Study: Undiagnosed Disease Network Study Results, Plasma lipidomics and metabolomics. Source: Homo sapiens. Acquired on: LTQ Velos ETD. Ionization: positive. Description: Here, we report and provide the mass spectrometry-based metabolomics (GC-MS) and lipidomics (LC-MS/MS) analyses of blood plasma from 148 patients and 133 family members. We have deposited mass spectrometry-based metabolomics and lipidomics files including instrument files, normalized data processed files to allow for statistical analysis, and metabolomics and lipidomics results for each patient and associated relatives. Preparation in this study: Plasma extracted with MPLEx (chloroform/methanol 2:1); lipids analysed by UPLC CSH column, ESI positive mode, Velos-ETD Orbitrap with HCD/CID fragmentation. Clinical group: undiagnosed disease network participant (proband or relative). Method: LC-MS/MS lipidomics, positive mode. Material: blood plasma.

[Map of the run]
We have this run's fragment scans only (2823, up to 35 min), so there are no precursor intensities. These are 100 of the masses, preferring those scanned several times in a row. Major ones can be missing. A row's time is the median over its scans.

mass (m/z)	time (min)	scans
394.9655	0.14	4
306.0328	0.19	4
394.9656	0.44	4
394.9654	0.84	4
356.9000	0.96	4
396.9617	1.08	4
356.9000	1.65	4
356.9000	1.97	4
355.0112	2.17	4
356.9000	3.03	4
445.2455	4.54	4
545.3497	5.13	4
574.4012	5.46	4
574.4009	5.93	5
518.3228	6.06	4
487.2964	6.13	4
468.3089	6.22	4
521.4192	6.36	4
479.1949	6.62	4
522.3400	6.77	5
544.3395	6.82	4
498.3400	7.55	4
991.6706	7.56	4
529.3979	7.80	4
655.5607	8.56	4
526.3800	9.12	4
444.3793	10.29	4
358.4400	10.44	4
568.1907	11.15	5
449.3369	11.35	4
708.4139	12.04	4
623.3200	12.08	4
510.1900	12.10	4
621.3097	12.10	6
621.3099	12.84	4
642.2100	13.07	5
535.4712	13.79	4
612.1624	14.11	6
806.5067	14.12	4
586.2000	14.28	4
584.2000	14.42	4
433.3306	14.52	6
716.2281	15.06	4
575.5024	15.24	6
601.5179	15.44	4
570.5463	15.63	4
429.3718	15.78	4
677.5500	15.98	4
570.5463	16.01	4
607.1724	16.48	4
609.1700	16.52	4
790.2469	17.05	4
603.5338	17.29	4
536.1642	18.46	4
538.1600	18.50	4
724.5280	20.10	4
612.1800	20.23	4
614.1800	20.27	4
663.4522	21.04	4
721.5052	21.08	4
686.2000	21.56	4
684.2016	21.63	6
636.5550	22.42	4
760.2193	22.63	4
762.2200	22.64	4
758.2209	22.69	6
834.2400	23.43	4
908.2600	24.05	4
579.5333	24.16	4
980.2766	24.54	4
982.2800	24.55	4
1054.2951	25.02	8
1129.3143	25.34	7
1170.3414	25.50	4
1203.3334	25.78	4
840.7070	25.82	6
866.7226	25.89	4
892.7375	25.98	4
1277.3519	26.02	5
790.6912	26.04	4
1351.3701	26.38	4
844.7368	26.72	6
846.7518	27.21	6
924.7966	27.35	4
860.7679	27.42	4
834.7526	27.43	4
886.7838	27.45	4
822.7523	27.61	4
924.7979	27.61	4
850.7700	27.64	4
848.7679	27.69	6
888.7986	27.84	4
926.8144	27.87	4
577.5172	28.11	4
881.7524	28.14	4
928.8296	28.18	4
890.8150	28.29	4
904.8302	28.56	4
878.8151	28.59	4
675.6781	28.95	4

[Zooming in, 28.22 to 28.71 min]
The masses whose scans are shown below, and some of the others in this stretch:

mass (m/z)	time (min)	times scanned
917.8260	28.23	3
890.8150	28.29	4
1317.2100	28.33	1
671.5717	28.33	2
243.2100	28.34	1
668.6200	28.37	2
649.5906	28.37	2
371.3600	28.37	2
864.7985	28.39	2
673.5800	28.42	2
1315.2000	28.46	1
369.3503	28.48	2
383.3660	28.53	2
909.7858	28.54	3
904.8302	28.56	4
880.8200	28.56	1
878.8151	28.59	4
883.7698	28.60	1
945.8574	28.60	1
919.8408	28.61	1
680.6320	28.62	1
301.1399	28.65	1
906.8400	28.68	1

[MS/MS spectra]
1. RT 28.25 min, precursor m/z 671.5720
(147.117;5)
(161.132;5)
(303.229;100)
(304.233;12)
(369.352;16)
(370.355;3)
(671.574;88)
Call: Tentatively the lipid CE 18:2 (C45H76O2, [M+Na]+).
Peak assignments:
  671.574 C45H76NaO2+ (precursor)
  369.352 C27H45+
  303.229 C18H32NaO2+
  161.132 C12H17+
  147.117 C11H15+

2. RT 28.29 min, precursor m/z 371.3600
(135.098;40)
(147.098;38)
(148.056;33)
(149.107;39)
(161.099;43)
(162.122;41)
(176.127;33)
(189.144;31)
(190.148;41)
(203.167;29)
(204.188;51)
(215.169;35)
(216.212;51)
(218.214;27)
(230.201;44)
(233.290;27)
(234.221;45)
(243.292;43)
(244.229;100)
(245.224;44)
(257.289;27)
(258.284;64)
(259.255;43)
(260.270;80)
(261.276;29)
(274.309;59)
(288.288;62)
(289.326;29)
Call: Fragments with one fitting formula: 149.107 C9H13N2+.

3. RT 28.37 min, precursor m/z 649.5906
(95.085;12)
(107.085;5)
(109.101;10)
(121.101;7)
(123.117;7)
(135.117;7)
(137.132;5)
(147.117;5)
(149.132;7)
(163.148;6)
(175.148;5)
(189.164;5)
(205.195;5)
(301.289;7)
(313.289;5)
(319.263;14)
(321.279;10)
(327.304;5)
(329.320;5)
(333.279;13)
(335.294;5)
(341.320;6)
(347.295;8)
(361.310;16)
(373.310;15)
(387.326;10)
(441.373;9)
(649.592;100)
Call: Appears at about the same time as scan 1, and the two masses fit one molecule, C45H76O2, as [M+Na]+ there and [M+H]+ here. Tentatively the lipid CE 18:2 (C45H76O2, [M+H]+).
Peak assignments:
  649.592 C45H77O2+ (precursor)
  441.373 C30H49O2+
  387.326 C26H43O2+
  373.310 C25H41O2+
  361.310 C24H41O2+
  347.295 C23H39O2+
  341.320 C25H41+
  335.294 C22H39O2+
  333.279 C22H37O2+
  329.320 C24H41+
  327.304 C24H39+
  321.279 C21H37O2+
  319.263 C21H35O2+
  313.289 C23H37+
  301.289 C22H37+
  205.195 C15H25+
  189.164 C14H21+
  175.148 C13H19+
  163.148 C12H19+
  149.132 C11H17+
  147.117 C11H15+
  137.132 C10H17+
  135.117 C10H15+
  123.117 C9H15+
  121.101 C9H13+
  109.101 C8H13+
  107.085 C8H11+
  95.085 C7H11+

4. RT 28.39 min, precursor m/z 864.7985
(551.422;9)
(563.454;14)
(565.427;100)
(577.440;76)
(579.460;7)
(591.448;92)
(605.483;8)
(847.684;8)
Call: The ion is C54H106NO6+. A better scan would help confirm this. Much of the strong signal is not assigned to this ion.

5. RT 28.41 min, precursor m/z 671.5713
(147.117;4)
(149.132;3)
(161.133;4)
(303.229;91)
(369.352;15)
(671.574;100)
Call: Tentatively the lipid CE 18:2 (C45H76O2, [M+Na]+).
Peak assignments:
  671.574 C45H76NaO2+ (precursor)
  369.352 C27H45+
  303.229 C18H32NaO2+
  161.133 C12H17+
  147.117 C11H15+

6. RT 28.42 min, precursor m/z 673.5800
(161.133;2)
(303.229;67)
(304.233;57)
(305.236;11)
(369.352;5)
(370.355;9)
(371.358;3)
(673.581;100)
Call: Ion formula probably C45H76NaO2+. The selected precursor is its M+2 isotope peak.

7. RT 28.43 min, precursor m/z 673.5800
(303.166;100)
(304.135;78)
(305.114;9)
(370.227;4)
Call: Ion formula probably C45H76NaO2+. The selected precursor is its M+2 isotope peak.

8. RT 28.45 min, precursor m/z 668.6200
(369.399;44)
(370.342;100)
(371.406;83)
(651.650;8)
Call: Ion formula probably C41H82NO5+. A better scan would help confirm this.

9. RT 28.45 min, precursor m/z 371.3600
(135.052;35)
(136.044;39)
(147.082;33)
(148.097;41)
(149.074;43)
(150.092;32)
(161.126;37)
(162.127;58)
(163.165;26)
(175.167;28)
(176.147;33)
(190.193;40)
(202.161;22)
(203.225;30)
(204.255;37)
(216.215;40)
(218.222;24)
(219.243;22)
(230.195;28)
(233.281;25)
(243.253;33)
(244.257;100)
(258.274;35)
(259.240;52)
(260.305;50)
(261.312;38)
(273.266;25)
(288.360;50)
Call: Fragments with one fitting formula: 162.127 C11H16N+, 148.097 C6H14NO3+.

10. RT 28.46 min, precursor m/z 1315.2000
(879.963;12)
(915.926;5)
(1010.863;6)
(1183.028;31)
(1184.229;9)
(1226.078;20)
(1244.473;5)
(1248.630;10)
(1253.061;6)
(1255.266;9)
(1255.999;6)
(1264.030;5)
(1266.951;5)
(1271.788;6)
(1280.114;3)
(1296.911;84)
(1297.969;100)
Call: Ion formula probably C90H156NO4+. This ion alone may not settle the call. Much of the strong signal is not assigned to this ion.

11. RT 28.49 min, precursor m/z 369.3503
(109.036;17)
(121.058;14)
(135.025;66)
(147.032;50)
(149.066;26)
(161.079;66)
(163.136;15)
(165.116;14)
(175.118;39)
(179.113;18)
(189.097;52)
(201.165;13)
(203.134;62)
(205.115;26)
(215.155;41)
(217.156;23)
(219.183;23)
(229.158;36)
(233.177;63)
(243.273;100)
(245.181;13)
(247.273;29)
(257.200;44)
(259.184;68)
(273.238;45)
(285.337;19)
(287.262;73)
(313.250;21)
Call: The ion is C27H45+. A better scan would help confirm this. Much of the strong signal is not assigned to this ion.

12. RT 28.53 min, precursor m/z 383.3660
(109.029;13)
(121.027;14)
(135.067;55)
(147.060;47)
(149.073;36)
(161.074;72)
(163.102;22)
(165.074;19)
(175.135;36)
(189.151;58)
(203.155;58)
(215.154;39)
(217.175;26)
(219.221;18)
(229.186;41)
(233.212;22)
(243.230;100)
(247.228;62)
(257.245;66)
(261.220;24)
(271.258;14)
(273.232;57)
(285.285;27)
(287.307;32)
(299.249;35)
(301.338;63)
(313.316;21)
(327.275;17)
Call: The ion is C28H47+. A better scan would help confirm this. Much of the strong signal is not assigned to this ion.

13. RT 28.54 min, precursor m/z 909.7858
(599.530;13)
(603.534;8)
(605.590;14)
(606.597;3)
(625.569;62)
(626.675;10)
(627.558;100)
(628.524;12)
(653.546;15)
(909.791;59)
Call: Ion formula probably C57H106NaO6+.
Peak assignments:
  909.791 C57H106NaO6+ (precursor)
  653.546 C41H74NaO4+
  627.558 C38H75O6+

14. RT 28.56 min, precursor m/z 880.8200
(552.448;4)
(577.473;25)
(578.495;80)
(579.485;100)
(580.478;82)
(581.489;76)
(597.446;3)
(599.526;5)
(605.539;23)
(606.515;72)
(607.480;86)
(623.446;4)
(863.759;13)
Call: Ion formula probably C55H108NO6+. The selected precursor is its M+2 isotope peak.

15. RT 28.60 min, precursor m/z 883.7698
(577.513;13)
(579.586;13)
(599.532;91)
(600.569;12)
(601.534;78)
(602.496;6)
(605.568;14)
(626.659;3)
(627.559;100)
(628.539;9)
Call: Ion formula probably C55H104NaO6+. A better scan would help confirm this.

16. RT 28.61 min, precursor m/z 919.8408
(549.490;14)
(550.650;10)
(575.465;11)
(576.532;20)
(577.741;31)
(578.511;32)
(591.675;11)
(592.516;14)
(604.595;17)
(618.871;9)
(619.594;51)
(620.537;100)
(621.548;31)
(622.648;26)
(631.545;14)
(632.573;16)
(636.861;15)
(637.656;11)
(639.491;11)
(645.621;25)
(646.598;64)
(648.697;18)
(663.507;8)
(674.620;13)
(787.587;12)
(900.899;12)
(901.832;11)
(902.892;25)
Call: Ion formula probably C57H111N2O6+. This ion alone may not settle the call.

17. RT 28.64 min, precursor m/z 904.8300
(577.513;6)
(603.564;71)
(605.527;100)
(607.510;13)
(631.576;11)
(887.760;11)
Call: Ion formula probably C57H110NO6+. Much of the strong signal is not assigned to this ion.

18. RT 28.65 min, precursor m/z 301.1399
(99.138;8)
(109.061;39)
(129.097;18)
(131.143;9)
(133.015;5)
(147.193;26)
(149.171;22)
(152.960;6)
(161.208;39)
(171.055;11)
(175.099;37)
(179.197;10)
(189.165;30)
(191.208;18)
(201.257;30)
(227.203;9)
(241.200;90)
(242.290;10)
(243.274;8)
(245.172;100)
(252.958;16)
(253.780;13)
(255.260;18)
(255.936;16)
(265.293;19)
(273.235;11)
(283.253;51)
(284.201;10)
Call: Ion formula probably C16H22NaO4+. A better scan would help confirm this. Much of the strong signal is not assigned to this ion.

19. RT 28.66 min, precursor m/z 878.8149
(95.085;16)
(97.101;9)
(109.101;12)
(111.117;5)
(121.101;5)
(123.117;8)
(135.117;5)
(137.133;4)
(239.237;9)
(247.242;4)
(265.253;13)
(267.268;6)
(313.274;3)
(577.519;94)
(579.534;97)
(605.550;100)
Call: Lipid: TG 52:1 (C55H104O6, [M+NH4]+).
Peak assignments:
  605.550 C39H73O4+
  579.534 C37H71O4+
  577.519 C37H69O4+
  267.268 C18H35O+
  265.253 C18H33O+
  247.242 C18H31+
  239.237 C16H31O+
  137.133 C10H17+
  135.117 C10H15+
  123.117 C9H15+
  121.101 C9H13+
  111.117 C8H15+
  109.101 C8H13+
  97.101 C7H13+
  95.085 C7H11+

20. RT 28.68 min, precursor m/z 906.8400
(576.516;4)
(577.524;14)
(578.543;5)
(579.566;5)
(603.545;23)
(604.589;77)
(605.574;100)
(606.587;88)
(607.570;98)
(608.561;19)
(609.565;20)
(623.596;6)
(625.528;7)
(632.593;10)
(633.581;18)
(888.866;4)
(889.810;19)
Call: The ion is C57H110NO6+. The selected precursor is its M+2 isotope peak.

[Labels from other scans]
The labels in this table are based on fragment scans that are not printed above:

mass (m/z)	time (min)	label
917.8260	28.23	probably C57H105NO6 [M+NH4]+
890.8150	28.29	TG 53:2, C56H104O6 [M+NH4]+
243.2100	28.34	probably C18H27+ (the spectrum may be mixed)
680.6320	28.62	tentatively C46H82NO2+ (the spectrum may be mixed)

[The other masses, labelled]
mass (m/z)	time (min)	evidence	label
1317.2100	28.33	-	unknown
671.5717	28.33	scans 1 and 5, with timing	probably [M+Na]+ of the molecule that gives 649.5906 (tentatively CE 18:2)
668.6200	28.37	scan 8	tentatively C41H82NO5+
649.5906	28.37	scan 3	tentatively CE 18:2, C45H76O2 [M+H]+
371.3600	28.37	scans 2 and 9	unknown
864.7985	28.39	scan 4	probably C54H106NO6+ (the spectrum may be mixed)
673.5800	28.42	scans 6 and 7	perhaps an isotope peak of C45H76NaO2+
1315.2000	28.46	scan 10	tentatively C90H156NO4+ (the spectrum may be mixed)
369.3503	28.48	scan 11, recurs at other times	probably C27H45+ (the spectrum may be mixed) (perhaps background, or a peak's tail)
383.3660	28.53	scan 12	probably C28H47+ (the spectrum may be mixed)
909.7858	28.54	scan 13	tentatively C57H106NaO6+
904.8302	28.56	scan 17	tentatively C57H110NO6+ (the spectrum may be mixed)
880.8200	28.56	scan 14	perhaps an isotope peak of C55H108NO6+
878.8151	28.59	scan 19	TG 52:1, C55H104O6 [M+NH4]+
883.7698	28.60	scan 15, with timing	probably [M+Na]+ of the molecule that gives 878.8151 (TG 52:1)
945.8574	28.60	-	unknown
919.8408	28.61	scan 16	tentatively C57H111N2O6+
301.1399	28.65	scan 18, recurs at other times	tentatively C16H22NaO4+ (the spectrum may be mixed) (perhaps background, or a peak's tail)
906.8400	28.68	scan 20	perhaps an isotope peak of C57H110NO6+

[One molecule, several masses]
- At 28.37 min, 2 masses probably come from one molecule, tentatively CE 18:2 (C45H76O2): 649.5906 [M+H]+ and 671.5717 [M+Na]+.
- At 28.59 min, 2 masses probably come from one molecule, TG 52:1 (C55H104O6): 878.8151 [M+NH4]+ and 883.7698 [M+Na]+.